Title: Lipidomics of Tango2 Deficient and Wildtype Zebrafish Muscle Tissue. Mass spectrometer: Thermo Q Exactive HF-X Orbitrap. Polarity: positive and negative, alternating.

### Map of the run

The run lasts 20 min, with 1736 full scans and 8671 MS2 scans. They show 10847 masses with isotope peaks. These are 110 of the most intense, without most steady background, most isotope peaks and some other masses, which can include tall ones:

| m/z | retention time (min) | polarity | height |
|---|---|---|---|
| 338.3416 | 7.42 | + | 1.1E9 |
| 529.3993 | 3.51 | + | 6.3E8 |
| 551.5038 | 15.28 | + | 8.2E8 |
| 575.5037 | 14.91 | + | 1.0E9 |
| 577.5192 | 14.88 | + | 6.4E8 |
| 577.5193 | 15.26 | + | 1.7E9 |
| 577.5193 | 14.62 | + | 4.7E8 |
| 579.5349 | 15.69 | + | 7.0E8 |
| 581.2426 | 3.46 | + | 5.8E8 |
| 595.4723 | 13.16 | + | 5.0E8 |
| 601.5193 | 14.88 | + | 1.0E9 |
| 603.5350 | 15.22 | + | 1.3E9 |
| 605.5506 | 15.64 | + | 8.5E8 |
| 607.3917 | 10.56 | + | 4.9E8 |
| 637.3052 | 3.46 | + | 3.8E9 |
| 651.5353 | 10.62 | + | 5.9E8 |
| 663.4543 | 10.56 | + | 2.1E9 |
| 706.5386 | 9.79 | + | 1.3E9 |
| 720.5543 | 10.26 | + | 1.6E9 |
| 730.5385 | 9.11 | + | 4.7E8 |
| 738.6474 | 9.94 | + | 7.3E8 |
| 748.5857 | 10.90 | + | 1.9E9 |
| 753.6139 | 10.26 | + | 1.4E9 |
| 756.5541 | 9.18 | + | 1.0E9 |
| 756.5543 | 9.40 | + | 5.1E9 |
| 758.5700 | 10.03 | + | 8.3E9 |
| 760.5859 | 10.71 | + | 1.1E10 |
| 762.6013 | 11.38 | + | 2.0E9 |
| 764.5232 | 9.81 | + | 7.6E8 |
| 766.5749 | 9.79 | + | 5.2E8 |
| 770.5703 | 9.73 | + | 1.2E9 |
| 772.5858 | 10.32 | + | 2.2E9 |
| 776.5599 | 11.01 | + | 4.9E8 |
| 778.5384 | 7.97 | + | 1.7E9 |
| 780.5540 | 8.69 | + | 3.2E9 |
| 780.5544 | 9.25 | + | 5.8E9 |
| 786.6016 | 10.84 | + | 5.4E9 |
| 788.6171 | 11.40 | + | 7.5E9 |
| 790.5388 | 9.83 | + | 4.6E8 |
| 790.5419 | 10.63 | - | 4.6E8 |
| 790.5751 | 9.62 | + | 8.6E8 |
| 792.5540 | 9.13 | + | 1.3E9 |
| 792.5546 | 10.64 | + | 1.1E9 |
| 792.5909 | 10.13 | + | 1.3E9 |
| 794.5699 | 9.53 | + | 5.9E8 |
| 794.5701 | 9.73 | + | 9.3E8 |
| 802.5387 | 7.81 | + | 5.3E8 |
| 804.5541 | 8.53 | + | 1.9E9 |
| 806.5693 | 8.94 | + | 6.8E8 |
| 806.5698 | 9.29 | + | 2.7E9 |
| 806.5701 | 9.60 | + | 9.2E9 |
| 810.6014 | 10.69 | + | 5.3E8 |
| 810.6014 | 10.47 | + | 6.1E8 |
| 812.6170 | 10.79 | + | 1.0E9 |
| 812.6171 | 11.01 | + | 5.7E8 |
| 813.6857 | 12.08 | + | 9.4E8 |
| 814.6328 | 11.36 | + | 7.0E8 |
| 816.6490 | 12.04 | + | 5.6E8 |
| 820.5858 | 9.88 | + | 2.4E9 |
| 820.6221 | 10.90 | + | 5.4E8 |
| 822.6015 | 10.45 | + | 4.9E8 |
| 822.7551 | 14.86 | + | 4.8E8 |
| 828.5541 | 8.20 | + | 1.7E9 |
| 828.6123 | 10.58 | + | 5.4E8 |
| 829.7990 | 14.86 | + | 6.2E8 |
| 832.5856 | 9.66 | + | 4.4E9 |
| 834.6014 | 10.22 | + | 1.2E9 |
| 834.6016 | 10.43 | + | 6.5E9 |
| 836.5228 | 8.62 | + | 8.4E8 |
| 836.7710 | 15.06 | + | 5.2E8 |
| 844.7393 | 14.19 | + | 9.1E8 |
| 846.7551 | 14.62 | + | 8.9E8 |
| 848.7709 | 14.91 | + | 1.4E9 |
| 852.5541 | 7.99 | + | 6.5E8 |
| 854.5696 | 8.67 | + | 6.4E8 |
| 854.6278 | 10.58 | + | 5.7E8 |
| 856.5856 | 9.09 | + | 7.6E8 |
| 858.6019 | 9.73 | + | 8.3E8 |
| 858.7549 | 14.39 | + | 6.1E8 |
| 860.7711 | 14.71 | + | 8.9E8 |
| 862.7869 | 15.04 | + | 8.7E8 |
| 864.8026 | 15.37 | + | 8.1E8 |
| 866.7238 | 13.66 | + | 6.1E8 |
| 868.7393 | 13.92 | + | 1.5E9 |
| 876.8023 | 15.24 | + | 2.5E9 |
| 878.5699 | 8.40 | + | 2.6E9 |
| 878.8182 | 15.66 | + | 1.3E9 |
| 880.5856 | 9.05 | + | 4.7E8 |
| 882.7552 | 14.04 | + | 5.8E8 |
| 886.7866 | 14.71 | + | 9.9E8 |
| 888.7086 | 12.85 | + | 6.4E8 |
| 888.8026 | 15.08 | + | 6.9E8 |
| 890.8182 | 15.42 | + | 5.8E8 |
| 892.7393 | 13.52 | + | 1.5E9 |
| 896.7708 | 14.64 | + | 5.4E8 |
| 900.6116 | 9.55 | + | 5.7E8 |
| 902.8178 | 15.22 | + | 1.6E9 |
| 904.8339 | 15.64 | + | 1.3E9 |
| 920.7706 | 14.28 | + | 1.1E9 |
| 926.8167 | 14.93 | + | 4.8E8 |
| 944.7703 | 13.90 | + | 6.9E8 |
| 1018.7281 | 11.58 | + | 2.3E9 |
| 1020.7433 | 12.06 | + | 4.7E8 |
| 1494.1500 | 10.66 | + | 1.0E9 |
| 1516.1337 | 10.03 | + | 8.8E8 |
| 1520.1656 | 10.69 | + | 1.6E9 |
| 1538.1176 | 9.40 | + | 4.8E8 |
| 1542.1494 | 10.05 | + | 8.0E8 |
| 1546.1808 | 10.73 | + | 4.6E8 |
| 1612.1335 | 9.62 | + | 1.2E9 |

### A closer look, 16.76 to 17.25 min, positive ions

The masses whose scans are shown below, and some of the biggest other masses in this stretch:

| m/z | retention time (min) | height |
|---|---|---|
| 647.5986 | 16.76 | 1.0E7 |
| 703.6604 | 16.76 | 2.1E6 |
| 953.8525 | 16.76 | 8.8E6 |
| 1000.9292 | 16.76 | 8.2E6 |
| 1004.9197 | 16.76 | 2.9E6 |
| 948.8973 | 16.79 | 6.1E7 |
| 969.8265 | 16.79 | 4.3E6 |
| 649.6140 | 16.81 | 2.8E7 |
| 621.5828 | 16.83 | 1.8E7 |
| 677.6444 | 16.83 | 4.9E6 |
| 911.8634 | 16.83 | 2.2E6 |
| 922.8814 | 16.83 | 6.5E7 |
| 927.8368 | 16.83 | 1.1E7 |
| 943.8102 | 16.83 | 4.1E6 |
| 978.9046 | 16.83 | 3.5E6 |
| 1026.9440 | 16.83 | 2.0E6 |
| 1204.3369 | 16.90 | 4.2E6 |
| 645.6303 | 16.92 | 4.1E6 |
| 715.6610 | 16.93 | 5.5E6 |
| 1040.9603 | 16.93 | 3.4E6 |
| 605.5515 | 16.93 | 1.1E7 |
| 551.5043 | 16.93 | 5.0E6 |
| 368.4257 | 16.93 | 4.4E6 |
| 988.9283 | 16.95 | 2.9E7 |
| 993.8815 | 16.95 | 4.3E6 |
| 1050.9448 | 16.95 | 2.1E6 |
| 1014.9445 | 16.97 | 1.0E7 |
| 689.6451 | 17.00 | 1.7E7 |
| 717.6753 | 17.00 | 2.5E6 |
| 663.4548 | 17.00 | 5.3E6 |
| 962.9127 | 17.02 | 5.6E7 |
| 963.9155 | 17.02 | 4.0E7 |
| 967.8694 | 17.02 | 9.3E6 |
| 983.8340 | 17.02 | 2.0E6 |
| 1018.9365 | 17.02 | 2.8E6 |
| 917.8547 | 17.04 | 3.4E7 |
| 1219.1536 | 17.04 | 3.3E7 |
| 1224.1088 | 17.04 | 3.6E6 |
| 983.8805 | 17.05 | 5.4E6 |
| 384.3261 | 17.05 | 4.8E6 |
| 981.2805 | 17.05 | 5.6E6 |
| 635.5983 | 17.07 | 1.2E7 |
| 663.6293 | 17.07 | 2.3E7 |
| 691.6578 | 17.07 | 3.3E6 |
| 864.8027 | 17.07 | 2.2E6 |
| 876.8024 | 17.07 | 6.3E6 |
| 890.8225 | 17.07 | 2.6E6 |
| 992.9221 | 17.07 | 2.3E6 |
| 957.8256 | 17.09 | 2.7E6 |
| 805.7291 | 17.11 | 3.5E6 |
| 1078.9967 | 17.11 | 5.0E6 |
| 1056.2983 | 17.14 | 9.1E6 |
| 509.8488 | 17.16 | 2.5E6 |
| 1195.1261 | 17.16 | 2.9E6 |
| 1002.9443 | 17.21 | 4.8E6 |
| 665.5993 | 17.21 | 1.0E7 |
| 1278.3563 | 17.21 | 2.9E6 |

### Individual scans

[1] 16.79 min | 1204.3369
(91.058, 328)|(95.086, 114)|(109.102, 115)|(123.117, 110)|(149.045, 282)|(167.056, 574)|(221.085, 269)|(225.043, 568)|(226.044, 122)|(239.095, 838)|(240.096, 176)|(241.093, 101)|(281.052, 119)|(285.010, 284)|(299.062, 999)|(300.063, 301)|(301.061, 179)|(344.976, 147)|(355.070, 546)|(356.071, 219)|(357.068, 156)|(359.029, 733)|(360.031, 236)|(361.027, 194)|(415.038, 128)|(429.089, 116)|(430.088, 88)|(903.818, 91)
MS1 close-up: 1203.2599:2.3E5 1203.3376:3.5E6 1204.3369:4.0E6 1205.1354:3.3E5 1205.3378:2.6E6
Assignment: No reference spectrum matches. Formula: undetermined. Low-mass fragments fit 123.117 C9H15+, 109.102 C8H13+, 95.086 C7H11+.

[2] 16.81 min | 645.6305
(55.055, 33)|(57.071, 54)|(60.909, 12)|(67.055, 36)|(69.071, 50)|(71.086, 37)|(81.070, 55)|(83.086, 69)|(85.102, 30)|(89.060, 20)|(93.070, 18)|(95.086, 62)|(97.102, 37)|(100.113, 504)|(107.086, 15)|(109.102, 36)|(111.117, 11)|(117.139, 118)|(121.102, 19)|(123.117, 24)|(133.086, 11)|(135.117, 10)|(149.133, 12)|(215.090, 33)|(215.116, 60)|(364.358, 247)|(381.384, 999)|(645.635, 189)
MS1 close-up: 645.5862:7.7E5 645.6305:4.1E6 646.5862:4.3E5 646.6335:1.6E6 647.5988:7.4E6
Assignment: [M+H]+ of C42H80N2O2; a weak lead is N-[6-[[(Z)-octadec-9-enoyl]amino]hexyl]octadec-9-enamide, CCCCCCCCC=CCCCCCCCC(=O)NCCCCCCNC(=O)CCCCCCCC=CCCCCCCCC or something close to it. Confidence 0.53.
Peak formulas, by exact mass:
  m/z 645.635 precursor
  m/z 381.384 C24H49N2O+
  m/z 364.358 C24H46NO+
  m/z 117.139 C6H17N2+
  m/z 100.113 C6H14N+
  m/z 95.086 C7H11+
  m/z 83.086 C6H11+
  m/z 81.070 C6H9+
  m/z 69.071 C5H9+
  m/z 57.071 C4H9+
Structure candidates for C42H80N2O2 [M+H]+, most likely first:
  N-[6-[[(Z)-octadec-9-enoyl]amino]hexyl]octadec-9-enamide, CCCCCCCCC=CCCCCCCCC(=O)NCCCCCCNC(=O)CCCCCCCC=CCCCCCCCC (0.43)
  not listed (0.57)

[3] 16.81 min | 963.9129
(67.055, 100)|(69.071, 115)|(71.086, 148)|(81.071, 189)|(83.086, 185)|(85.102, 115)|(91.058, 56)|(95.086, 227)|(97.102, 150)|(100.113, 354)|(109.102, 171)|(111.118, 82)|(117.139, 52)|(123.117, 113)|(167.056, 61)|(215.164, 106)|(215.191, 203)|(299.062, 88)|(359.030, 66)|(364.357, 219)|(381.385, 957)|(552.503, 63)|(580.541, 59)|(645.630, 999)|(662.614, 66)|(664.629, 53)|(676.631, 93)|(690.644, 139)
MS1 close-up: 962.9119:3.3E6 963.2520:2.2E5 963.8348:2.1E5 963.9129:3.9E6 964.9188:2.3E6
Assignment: The ion is C61H120NO6+. Confidence 0.97. Class: Glycerolipids. What was isolated is the M+1 isotope of that ion.

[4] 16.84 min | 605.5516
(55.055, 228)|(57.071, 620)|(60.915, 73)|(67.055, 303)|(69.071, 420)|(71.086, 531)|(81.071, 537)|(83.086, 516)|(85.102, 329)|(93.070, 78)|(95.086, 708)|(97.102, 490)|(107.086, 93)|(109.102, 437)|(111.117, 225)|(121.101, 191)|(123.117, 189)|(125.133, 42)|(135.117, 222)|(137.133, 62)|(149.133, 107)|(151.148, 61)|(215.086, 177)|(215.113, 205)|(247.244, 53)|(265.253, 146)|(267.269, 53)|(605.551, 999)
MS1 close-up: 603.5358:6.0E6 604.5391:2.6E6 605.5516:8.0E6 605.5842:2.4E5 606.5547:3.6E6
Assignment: The ion is C39H73O4+. Confidence 1.00. Class: Glycerolipids.
Peak formulas, by exact mass:
  m/z 605.551 precursor
  m/z 267.269 C18H35O+
  m/z 265.253 C18H33O+
  m/z 247.244 C18H31+
  m/z 151.148 C11H19+
  m/z 149.133 C11H17+
  m/z 137.133 C10H17+
  m/z 135.117 C10H15+
  m/z 125.133 C9H17+
  m/z 123.117 C9H15+
  m/z 121.101 C9H13+
  m/z 111.117 C8H15+
  m/z 109.102 C8H13+
  m/z 107.086 C8H11+
  m/z 97.102 C7H13+
  m/z 95.086 C7H11+
  m/z 93.070 C7H9+
  m/z 85.102 C6H13+
  m/z 83.086 C6H11+
  m/z 81.071 C6H9+
  m/z 71.086 C5H11+
  m/z 69.071 C5H9+
  m/z 67.055 C5H7+
  m/z 57.071 C4H9+
  m/z 55.055 C4H7+

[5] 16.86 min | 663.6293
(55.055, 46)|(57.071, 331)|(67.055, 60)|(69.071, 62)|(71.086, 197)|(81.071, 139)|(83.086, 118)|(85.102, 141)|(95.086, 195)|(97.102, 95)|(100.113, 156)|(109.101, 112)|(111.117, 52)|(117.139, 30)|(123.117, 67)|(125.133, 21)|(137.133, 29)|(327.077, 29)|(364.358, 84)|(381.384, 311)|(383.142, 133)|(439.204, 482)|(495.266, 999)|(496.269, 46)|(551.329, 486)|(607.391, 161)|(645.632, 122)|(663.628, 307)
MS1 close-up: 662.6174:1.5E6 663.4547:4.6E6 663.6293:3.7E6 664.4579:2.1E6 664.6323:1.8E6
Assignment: Tentative composition C43H83O4+. A better scan would help confirm this. Some main peaks are unassigned, so the spectrum may be mixed. The spectrum may be mixed.

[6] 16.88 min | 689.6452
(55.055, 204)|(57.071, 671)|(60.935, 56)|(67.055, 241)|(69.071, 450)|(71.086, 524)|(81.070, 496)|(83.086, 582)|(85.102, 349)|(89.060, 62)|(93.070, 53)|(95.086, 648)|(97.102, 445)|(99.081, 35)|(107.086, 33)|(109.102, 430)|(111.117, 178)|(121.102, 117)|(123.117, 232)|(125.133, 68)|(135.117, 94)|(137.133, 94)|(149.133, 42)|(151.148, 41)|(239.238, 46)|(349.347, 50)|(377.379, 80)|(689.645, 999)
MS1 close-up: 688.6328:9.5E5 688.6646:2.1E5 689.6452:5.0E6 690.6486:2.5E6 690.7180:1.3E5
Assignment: Tentative composition C45H85O4+. Confidence 0.86.
Peak formulas, by exact mass:
  m/z 689.645 precursor
  m/z 377.379 C26H49O+
  m/z 349.347 C24H45O+
  m/z 239.238 C16H31O+
  m/z 151.148 C11H19+
  m/z 149.133 C11H17+
  m/z 137.133 C10H17+
  m/z 135.117 C10H15+
  m/z 125.133 C9H17+
  m/z 123.117 C9H15+
  m/z 121.102 C9H13+
  m/z 111.117 C8H15+
  m/z 109.102 C8H13+
  m/z 107.086 C8H11+
  m/z 99.081 C6H11O+
  m/z 97.102 C7H13+
  m/z 95.086 C7H11+
  m/z 93.070 C7H9+
  m/z 85.102 C6H13+
  m/z 83.086 C6H11+
  m/z 81.070 C6H9+
  m/z 71.086 C5H11+
  m/z 69.071 C5H9+
  m/z 67.055 C5H7+
  m/z 57.071 C4H9+
  m/z 55.055 C4H7+

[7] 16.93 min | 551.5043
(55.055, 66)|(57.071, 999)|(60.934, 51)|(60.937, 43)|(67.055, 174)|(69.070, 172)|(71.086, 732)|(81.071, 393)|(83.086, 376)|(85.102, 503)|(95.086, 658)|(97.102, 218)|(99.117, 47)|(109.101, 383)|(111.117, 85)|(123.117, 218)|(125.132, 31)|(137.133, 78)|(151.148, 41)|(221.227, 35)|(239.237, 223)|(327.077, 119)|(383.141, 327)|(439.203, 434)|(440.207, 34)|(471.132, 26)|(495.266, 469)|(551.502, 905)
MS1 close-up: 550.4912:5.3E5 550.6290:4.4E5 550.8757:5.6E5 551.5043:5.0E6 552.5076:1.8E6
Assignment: Formula only (level 4): ion C35H67O4+; adduct uncertain.
Peak formulas, by exact mass:
  m/z 551.502 precursor
  m/z 239.237 C16H31O+
  m/z 151.148 C11H19+
  m/z 137.133 C10H17+
  m/z 123.117 C9H15+
  m/z 111.117 C8H15+
  m/z 109.101 C8H13+
  m/z 99.117 C7H15+
  m/z 97.102 C7H13+
  m/z 95.086 C7H11+
  m/z 85.102 C6H13+
  m/z 83.086 C6H11+
  m/z 81.071 C6H9+
  m/z 71.086 C5H11+
  m/z 69.070 C5H9+
  m/z 67.055 C5H7+
  m/z 57.071 C4H9+
  m/z 55.055 C4H7+

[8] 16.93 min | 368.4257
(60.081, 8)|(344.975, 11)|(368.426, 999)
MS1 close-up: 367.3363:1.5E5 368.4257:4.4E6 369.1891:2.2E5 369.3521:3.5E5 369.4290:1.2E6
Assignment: Tentative composition C25H54N+.

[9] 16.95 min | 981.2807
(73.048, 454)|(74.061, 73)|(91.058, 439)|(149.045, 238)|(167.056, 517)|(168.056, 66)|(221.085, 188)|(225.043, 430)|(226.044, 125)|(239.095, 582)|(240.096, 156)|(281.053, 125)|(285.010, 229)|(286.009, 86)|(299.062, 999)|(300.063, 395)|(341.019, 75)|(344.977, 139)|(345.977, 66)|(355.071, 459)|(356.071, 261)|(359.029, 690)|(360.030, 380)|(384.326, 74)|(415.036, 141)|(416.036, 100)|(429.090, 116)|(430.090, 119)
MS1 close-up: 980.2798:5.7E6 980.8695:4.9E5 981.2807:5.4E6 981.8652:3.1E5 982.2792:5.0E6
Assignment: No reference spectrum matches. Formula: undetermined. Low-mass fragments fit 149.045 C5H9O5+, 74.061 C3H8NO+.

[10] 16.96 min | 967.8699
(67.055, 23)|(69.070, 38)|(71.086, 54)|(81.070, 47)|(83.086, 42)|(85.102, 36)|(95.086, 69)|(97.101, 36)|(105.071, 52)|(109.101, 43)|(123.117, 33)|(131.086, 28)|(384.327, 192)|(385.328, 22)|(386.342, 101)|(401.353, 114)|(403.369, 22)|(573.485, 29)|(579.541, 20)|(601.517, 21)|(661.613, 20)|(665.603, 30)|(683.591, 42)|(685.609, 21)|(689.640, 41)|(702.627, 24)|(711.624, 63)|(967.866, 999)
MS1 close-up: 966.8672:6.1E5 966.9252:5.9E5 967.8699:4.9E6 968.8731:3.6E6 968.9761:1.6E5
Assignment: The ion is C61H116NaO6+. Confidence 0.96. Class: Glycerolipids.
Peak formulas, by exact mass:
  m/z 967.866 precursor
  m/z 601.517 C37H70NaO4+
  m/z 573.485 C35H66NaO4+
  m/z 131.086 C10H11+
  m/z 123.117 C9H15+
  m/z 109.101 C8H13+
  m/z 105.071 C8H9+
  m/z 97.101 C7H13+
  m/z 95.086 C7H11+
  m/z 85.102 C6H13+
  m/z 83.086 C6H11+
  m/z 81.070 C6H9+
  m/z 71.086 C5H11+
  m/z 69.070 C5H9+
  m/z 67.055 C5H7+

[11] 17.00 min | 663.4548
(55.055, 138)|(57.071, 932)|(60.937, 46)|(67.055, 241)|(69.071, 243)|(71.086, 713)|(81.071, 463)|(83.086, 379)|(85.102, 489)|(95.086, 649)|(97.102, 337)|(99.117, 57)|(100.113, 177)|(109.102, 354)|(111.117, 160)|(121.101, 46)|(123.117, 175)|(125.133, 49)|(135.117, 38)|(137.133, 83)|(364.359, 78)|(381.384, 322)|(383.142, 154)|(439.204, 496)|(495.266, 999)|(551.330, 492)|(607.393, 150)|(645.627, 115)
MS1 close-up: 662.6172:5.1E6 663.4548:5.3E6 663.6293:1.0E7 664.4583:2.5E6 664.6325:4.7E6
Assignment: [M+H]+ of C42H63O4P; a weak lead is Tris(2,4-di-tert-butylphenyl)phosphate, CC(C)(C)c1ccc(OP(=O)(Oc2ccc(C(C)(C)C)cc2C(C)(C)C)Oc2ccc(C(C)(C)C)cc2C(C)(C)C)c(C(C)(C)C)c1 or something close to it. Confidence 0.53. The spectrum may be mixed.
Peak formulas, by exact mass:
  m/z 607.393 C38H56O4P+ loss of C4H8
  m/z 551.330 C34H48O4P+
  m/z 495.266 C30H40O4P+
  m/z 439.204 C26H32O4P+
  m/z 383.142 C22H24O4P+
  m/z 137.133 C10H17+
  m/z 125.133 C9H17+
  m/z 123.117 C9H15+
  m/z 121.101 C9H13+
  m/z 111.117 C8H15+
  m/z 109.102 C8H13+
  m/z 99.117 C7H15+
  m/z 97.102 C7H13+
  m/z 95.086 C7H11+
  m/z 85.102 C6H13+
  m/z 83.086 C6H11+
  m/z 81.071 C6H9+
  m/z 71.086 C5H11+
  m/z 69.071 C5H9+
  m/z 67.055 C5H7+
  m/z 57.071 C4H9+
  m/z 55.055 C4H7+
Structure candidates for C42H63O4P [M+H]+, most likely first:
  Tris(2,4-di-tert-butylphenyl)phosphate, CC(C)(C)c1ccc(OP(=O)(Oc2ccc(C(C)(C)C)cc2C(C)(C)C)Oc2ccc(C(C)(C)C)cc2C(C)(C)C)c(C(C)(C)C)c1 (0.19)
  tris(3,5-ditert-butylphenyl) phosphate, CC(C)(C)c1cc(OP(=O)(Oc2cc(C(C)(C)C)cc(C(C)(C)C)c2)Oc2cc(C(C)(C)C)cc(C(C)(C)C)c2)cc(C(C)(C)C)c1 (0.04)
  not listed (0.77)

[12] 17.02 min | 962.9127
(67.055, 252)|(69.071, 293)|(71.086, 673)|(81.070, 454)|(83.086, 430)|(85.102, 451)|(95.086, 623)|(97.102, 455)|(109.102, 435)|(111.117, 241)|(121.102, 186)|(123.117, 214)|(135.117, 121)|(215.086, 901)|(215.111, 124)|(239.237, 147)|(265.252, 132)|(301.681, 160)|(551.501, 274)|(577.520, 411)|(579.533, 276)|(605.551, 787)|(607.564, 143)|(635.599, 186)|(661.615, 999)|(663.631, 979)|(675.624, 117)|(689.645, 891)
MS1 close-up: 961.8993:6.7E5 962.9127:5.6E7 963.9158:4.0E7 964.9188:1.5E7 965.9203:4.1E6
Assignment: [M+NH4]+ of TG 58:1, C61H116O6 (rule-based lipid annotation). Only the total of carbons and double bonds is known.
Peak formulas, by exact mass:
  m/z 689.645 C45H85O4+
  m/z 663.631 C43H83O4+
  m/z 661.615 C43H81O4+
  m/z 635.599 C41H79O4+
  m/z 605.551 C39H73O4+
  m/z 577.520 C37H69O4+
  m/z 239.237 C16H31O+
  m/z 135.117 C10H15+
  m/z 123.117 C9H15+
  m/z 121.102 C9H13+
  m/z 111.117 C8H15+
  m/z 109.102 C8H13+
  m/z 97.102 C7H13+
  m/z 95.086 C7H11+
  m/z 85.102 C6H13+
  m/z 83.086 C6H11+
  m/z 81.070 C6H9+
  m/z 71.086 C5H11+
  m/z 69.071 C5H9+
  m/z 67.055 C5H7+

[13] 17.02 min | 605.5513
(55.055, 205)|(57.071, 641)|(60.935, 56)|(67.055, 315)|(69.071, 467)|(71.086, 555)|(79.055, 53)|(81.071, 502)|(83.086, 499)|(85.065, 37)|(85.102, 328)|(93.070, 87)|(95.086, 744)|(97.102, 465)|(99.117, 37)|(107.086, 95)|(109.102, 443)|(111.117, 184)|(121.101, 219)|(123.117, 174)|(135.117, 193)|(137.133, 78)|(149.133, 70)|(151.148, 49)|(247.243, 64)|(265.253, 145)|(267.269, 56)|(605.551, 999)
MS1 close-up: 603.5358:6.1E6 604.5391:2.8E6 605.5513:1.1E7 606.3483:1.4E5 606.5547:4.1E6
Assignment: The ion is C39H73O4+. Confidence 1.00. Class: Glycerolipids.
Peak formulas, by exact mass:
  m/z 605.551 precursor
  m/z 267.269 C18H35O+
  m/z 265.253 C18H33O+
  m/z 247.243 C18H31+
  m/z 151.148 C11H19+
  m/z 149.133 C11H17+
  m/z 137.133 C10H17+
  m/z 135.117 C10H15+
  m/z 123.117 C9H15+
  m/z 121.101 C9H13+
  m/z 111.117 C8H15+
  m/z 109.102 C8H13+
  m/z 107.086 C8H11+
  m/z 99.117 C7H15+
  m/z 97.102 C7H13+
  m/z 95.086 C7H11+
  m/z 93.070 C7H9+
  m/z 85.102 C6H13+
  m/z 85.065 C5H9O+
  m/z 83.086 C6H11+
  m/z 81.071 C6H9+
  m/z 79.055 C6H7+
  m/z 71.086 C5H11+
  m/z 69.071 C5H9+
  m/z 67.055 C5H7+
  m/z 57.071 C4H9+
  m/z 55.055 C4H7+

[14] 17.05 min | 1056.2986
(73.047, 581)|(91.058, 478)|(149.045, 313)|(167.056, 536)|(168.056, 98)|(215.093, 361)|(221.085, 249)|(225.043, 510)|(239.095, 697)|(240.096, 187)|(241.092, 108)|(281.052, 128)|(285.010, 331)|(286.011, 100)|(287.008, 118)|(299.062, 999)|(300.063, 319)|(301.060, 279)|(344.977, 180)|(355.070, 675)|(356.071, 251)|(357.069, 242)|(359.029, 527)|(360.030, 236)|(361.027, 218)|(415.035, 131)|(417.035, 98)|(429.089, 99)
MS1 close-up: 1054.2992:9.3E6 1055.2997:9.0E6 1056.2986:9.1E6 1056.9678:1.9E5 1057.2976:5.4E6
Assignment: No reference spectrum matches. Formula: undetermined. Low-mass fragments fit 168.056 C10H6N3+, 149.045 C5H9O5+.

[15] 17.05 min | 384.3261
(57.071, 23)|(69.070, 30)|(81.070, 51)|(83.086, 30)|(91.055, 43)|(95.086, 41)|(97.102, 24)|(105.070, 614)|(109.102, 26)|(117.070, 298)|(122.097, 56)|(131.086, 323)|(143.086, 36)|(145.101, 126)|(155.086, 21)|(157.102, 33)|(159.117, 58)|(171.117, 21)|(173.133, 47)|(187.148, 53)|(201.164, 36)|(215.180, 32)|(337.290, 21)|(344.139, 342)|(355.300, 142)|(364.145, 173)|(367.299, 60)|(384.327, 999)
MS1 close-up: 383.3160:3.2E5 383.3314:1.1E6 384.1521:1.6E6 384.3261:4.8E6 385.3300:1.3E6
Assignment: Tentative composition C26H42NO+. Confidence 0.76.
Peak formulas, by exact mass:
  m/z 384.327 precursor
  m/z 355.300 C25H39O+ loss of CH3N
  m/z 215.180 C16H23+
  m/z 201.164 C15H21+
  m/z 187.148 C14H19+
  m/z 173.133 C13H17+
  m/z 159.117 C12H15+
  m/z 157.102 C12H13+
  m/z 145.101 C11H13+
  m/z 143.086 C11H11+
  m/z 131.086 C10H11+
  m/z 122.097 C8H12N+
  m/z 117.070 C9H9+
  m/z 109.102 C8H13+
  m/z 105.070 C8H9+
  m/z 95.086 C7H11+
  m/z 91.055 C7H7+
  m/z 83.086 C6H11+
  m/z 81.070 C6H9+
  m/z 69.070 C5H9+

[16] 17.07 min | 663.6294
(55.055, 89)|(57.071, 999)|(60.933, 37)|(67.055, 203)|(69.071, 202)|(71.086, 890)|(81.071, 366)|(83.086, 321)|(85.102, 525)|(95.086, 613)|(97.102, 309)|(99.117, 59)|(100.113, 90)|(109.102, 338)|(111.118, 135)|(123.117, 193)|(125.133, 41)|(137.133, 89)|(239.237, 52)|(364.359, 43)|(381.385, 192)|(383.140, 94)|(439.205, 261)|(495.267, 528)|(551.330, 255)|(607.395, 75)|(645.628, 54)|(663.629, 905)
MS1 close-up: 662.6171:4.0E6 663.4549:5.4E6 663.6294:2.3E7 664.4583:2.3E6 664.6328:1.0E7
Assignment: Appears at about the same time as scan 12, which has this ion among its fragments, so it may be a piece formed before the scan. Without that clue: Tentative composition C43H83O4+.
Peak formulas, by exact mass:
  m/z 663.629 precursor
  m/z 239.237 C16H31O+
  m/z 137.133 C10H17+
  m/z 125.133 C9H17+
  m/z 123.117 C9H15+
  m/z 111.118 C8H15+
  m/z 109.102 C8H13+
  m/z 99.117 C7H15+
  m/z 97.102 C7H13+
  m/z 95.086 C7H11+
  m/z 85.102 C6H13+
  m/z 83.086 C6H11+
  m/z 81.071 C6H9+
  m/z 71.086 C5H11+
  m/z 69.071 C5H9+
  m/z 67.055 C5H7+
  m/z 57.071 C4H9+
  m/z 55.055 C4H7+

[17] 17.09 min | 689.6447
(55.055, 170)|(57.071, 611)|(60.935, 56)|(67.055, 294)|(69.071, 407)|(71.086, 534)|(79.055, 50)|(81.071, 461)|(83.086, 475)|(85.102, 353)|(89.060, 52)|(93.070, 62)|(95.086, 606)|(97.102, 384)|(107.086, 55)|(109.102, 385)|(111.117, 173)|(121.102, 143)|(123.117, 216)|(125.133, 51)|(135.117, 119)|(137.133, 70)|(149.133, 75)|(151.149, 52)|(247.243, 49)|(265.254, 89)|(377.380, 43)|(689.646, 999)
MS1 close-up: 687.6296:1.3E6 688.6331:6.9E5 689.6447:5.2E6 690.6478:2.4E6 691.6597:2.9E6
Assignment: Elutes with scan 12, which has this ion among its fragments, so it may be a piece broken off in the ion source. Without that clue: Tentative composition C45H85O4+. Confidence 0.86.
Peak formulas, by exact mass:
  m/z 689.646 precursor
  m/z 377.380 C26H49O+
  m/z 265.254 C18H33O+
  m/z 247.243 C18H31+
  m/z 151.149 C11H19+
  m/z 149.133 C11H17+
  m/z 137.133 C10H17+
  m/z 135.117 C10H15+
  m/z 125.133 C9H17+
  m/z 123.117 C9H15+
  m/z 121.102 C9H13+
  m/z 111.117 C8H15+
  m/z 109.102 C8H13+
  m/z 107.086 C8H11+
  m/z 97.102 C7H13+
  m/z 95.086 C7H11+
  m/z 93.070 C7H9+
  m/z 85.102 C6H13+
  m/z 83.086 C6H11+
  m/z 81.071 C6H9+
  m/z 79.055 C6H7+
  m/z 71.086 C5H11+
  m/z 69.071 C5H9+
  m/z 67.055 C5H7+
  m/z 57.071 C4H9+
  m/z 55.055 C4H7+

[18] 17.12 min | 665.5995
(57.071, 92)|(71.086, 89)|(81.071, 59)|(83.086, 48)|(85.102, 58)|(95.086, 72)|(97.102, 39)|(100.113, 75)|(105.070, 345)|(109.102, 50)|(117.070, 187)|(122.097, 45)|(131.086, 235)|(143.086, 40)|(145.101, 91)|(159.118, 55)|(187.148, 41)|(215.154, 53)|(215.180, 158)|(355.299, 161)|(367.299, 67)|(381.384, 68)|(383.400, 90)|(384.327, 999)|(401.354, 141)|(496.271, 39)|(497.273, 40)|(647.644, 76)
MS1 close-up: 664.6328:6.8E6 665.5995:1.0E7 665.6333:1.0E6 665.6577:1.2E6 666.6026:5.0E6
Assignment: Tentative composition C44H77N2O2+. Confidence 0.53.
Peak formulas, by exact mass:
  m/z 401.354 C26H45N2O+
  m/z 384.327 C26H42NO+
  m/z 383.400 C24H51N2O+
  m/z 381.384 C24H49N2O+
  m/z 215.180 C16H23+
  m/z 187.148 C14H19+
  m/z 159.118 C12H15+
  m/z 145.101 C11H13+
  m/z 143.086 C11H11+
  m/z 131.086 C10H11+
  m/z 122.097 C8H12N+
  m/z 117.070 C9H9+
  m/z 109.102 C8H13+
  m/z 105.070 C8H9+
  m/z 100.113 C6H14N+
  m/z 95.086 C7H11+
  m/z 85.102 C6H13+
  m/z 83.086 C6H11+
  m/z 81.071 C6H9+
  m/z 71.086 C5H11+
  m/z 57.071 C4H9+
Structure candidates for C44H76N2O2 [M+H]+, most likely first:
  CCCCCCCCC=CCCCCCCCC(=O)NCc1cccc(CNC(=O)CCCCCCCC=CCCCCCCCC)c1 (0.08)
  CCCCCCCCC=CCCCCCCCC(=O)NCc1ccc(CNC(=O)CCCCCCCC=CCCCCCCCC)cc1 (0.05)
  not listed (0.87)

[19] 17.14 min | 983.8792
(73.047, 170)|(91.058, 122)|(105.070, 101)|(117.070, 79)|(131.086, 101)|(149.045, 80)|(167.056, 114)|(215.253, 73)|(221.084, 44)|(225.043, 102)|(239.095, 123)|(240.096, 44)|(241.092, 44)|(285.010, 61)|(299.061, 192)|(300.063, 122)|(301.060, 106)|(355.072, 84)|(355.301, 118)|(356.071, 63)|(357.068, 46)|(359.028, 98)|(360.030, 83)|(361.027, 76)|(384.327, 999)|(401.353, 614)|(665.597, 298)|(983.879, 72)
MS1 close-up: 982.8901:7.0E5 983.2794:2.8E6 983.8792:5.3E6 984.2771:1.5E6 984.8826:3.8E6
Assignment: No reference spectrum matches. Formula: undetermined. Low-mass fragments fit 131.086 C10H11+, 117.070 C9H9+, 105.070 C8H9+.

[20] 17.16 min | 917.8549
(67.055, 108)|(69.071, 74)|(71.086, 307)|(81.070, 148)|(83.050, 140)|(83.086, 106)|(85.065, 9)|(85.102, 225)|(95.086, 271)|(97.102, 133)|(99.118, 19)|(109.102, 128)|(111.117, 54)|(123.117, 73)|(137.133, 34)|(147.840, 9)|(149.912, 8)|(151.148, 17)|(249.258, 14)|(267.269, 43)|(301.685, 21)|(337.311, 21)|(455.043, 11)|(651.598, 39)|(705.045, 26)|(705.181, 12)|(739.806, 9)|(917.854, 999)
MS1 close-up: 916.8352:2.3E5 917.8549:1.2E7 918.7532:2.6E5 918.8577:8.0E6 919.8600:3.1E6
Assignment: Tentative composition C59H113O6+.
Peak formulas, by exact mass:
  m/z 917.854 precursor
  m/z 651.598 C41H79O5+
  m/z 337.311 C22H41O2+
  m/z 267.269 C18H35O+
  m/z 249.258 C18H33+
  m/z 151.148 C11H19+
  m/z 137.133 C10H17+
  m/z 123.117 C9H15+
  m/z 111.117 C8H15+
  m/z 109.102 C8H13+
  m/z 99.118 C7H15+
  m/z 97.102 C7H13+
  m/z 95.086 C7H11+
  m/z 85.102 C6H13+
  m/z 83.086 C6H11+
  m/z 83.050 C5H7O+
  m/z 81.070 C6H9+
  m/z 71.086 C5H11+
  m/z 69.071 C5H9+
  m/z 67.055 C5H7+

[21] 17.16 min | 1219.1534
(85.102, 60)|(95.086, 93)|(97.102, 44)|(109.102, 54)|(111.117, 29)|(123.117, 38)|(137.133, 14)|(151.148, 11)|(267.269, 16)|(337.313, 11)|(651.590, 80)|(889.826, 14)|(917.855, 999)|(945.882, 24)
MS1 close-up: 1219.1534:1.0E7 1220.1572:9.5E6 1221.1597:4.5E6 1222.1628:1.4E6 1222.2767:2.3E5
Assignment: Tentative composition C77H152NO8+. Confidence 0.65.
Peak formulas, by exact mass:
  m/z 917.855 C59H113O6+
  m/z 109.102 C8H13+
  m/z 97.102 C7H13+
  m/z 95.086 C7H11+
  m/z 85.102 C6H13+
Structure candidates for C77H148O8 [M+NH4]+, most likely first:
  CCCCCCCCCCCCCCCCCC(=O)OCC(COC(=O)CCCCCCCCCCCCCCCCC)(COC(=O)CCCCCCCCCCCCCCCCC)COC(=O)CCCCCCCCCCCCCCCCC (0.38)
  CC(C)CCCCCCCCCCCCCCC(=O)OCC(COC(=O)CCCCCCCCCCCCCCC(C)C)(COC(=O)CCCCCCCCCCCCCCC(C)C)COC(=O)CCCCCCCCCCCCCCC(C)C (0.10)
  CCCCCCCCCCCCCCCC(C)C(=O)OCC(COC(=O)C(C)CCCCCCCCCCCCCCC)(COC(=O)C(C)CCCCCCCCCCCCCCC)COC(=O)C(C)CCCCCCCCCCCCCCC (0.03)
  not listed (0.49)

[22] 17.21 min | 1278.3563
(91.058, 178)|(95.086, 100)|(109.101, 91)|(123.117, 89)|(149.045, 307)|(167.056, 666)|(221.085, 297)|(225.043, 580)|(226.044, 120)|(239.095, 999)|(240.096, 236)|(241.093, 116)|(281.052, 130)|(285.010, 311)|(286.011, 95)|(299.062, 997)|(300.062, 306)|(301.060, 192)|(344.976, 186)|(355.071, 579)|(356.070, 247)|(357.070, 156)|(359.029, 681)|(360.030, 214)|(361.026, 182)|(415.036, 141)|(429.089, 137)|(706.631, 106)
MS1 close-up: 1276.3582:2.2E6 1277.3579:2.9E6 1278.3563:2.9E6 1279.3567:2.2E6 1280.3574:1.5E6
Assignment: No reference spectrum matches. Formula: undetermined. Low-mass fragments fit 149.045 C5H9O5+, 123.117 C9H15+, 109.101 C8H13+, 95.086 C7H11+.

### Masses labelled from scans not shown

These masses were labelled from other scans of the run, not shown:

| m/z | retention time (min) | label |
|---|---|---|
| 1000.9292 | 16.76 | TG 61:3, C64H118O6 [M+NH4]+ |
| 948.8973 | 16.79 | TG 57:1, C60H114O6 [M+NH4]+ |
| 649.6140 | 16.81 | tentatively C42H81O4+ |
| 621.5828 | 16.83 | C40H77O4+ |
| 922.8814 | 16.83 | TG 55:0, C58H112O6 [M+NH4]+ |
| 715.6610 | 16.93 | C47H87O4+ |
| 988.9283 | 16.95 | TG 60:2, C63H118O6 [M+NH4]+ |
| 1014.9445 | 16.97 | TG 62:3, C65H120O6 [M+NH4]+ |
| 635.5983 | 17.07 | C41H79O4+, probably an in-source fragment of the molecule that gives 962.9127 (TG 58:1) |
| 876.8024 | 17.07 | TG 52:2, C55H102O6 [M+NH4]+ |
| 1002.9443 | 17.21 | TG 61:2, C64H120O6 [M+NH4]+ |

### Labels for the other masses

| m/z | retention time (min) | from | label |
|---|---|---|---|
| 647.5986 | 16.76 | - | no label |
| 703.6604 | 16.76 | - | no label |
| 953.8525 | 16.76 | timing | probably [M+Na]+ of the molecule that gives 948.8973 (TG 57:1) |
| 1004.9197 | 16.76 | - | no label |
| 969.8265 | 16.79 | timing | probably [M+K]+ of the molecule that gives 948.8973 (TG 57:1) |
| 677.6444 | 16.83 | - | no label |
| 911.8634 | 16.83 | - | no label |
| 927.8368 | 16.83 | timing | probably [M+Na]+ of the molecule that gives 922.8814 (TG 55:0) |
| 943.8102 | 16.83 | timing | probably [M+K]+ of the molecule that gives 922.8814 (TG 55:0) |
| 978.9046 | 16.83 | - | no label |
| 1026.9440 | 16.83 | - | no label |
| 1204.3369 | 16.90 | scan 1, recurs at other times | no label (perhaps background, or a peak's tail) |
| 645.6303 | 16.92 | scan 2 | tentatively N-[6-[[(Z)-octadec-9-enoyl]amino]hexyl]octadec-9-enamide or an isomer, C42H80N2O2 [M+H]+, usually a lab contaminant |
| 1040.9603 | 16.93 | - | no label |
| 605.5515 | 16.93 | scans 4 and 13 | C39H73O4+ |
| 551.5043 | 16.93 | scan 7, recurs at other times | C35H67O4+ (perhaps background, or a peak's tail) |
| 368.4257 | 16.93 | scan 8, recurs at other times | tentatively C25H54N+ (perhaps background, or a peak's tail) |
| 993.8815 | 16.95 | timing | probably [M+Na]+ of the molecule that gives 988.9283 (TG 60:2) |
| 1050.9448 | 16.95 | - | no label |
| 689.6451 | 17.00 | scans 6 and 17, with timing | C45H85O4+, probably an in-source fragment of the molecule that gives 962.9127 (TG 58:1) |
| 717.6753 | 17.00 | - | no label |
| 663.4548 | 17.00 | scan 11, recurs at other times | tentatively Tris(2,4-di-tert-butylphenyl)phosphate or an isomer, C42H63O4P [M+H]+ (the spectrum may be mixed), usually a lab contaminant (perhaps background, or a peak's tail) |
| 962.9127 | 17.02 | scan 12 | TG 58:1, C61H116O6 [M+NH4]+ |
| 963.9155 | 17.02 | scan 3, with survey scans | probably an isotope peak of 962.9127 |
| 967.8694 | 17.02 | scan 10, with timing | probably [M+Na]+ of the molecule that gives 962.9127 (TG 58:1) |
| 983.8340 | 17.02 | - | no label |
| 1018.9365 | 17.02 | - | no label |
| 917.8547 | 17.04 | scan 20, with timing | C59H113O6+, probably an in-source fragment of the molecule that gives 1219.1536 (tentatively C77H152NO8+) |
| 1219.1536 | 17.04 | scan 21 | tentatively C77H152NO8+ |
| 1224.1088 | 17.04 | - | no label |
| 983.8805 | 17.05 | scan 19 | no label |
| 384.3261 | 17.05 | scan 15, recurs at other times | tentatively C26H42NO+ (perhaps background, or a peak's tail) |
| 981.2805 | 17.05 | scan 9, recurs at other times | no label (perhaps background, or a peak's tail) |
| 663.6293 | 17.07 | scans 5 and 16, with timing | C43H83O4+, probably an in-source fragment of the molecule that gives 962.9127 (TG 58:1) |
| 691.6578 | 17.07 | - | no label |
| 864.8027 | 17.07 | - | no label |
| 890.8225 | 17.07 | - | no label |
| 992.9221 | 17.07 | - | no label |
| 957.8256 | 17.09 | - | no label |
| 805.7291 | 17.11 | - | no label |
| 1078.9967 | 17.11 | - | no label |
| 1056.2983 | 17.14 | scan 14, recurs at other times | no label (perhaps background, or a peak's tail) |
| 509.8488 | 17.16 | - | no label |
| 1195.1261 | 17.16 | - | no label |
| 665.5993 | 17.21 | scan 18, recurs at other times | tentatively C44H77N2O2+ (perhaps background, or a peak's tail) |
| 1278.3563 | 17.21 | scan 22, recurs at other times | no label (perhaps background, or a peak's tail) |

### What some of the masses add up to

- At 16.79 min, 3 masses probably come from one molecule, TG 57:1 (C60H114O6): 948.8973 [M+NH4]+, 953.8525 [M+Na]+ and 969.8265 [M+K]+.
- At 16.83 min, 3 masses probably come from one molecule, TG 55:0 (C58H112O6): 922.8814 [M+NH4]+, 927.8368 [M+Na]+ and 943.8102 [M+K]+.
- At 16.95 min, 2 masses probably come from one molecule, TG 60:2 (C63H118O6): 988.9283 [M+NH4]+ and 993.8815 [M+Na]+.
- At 17.02 min, 5 masses probably come from one molecule, TG 58:1 (C61H116O6): 962.9127 [M+NH4]+, 967.8694 [M+Na]+, 635.5983 fragment, 663.6293 fragment and 689.6451 fragment.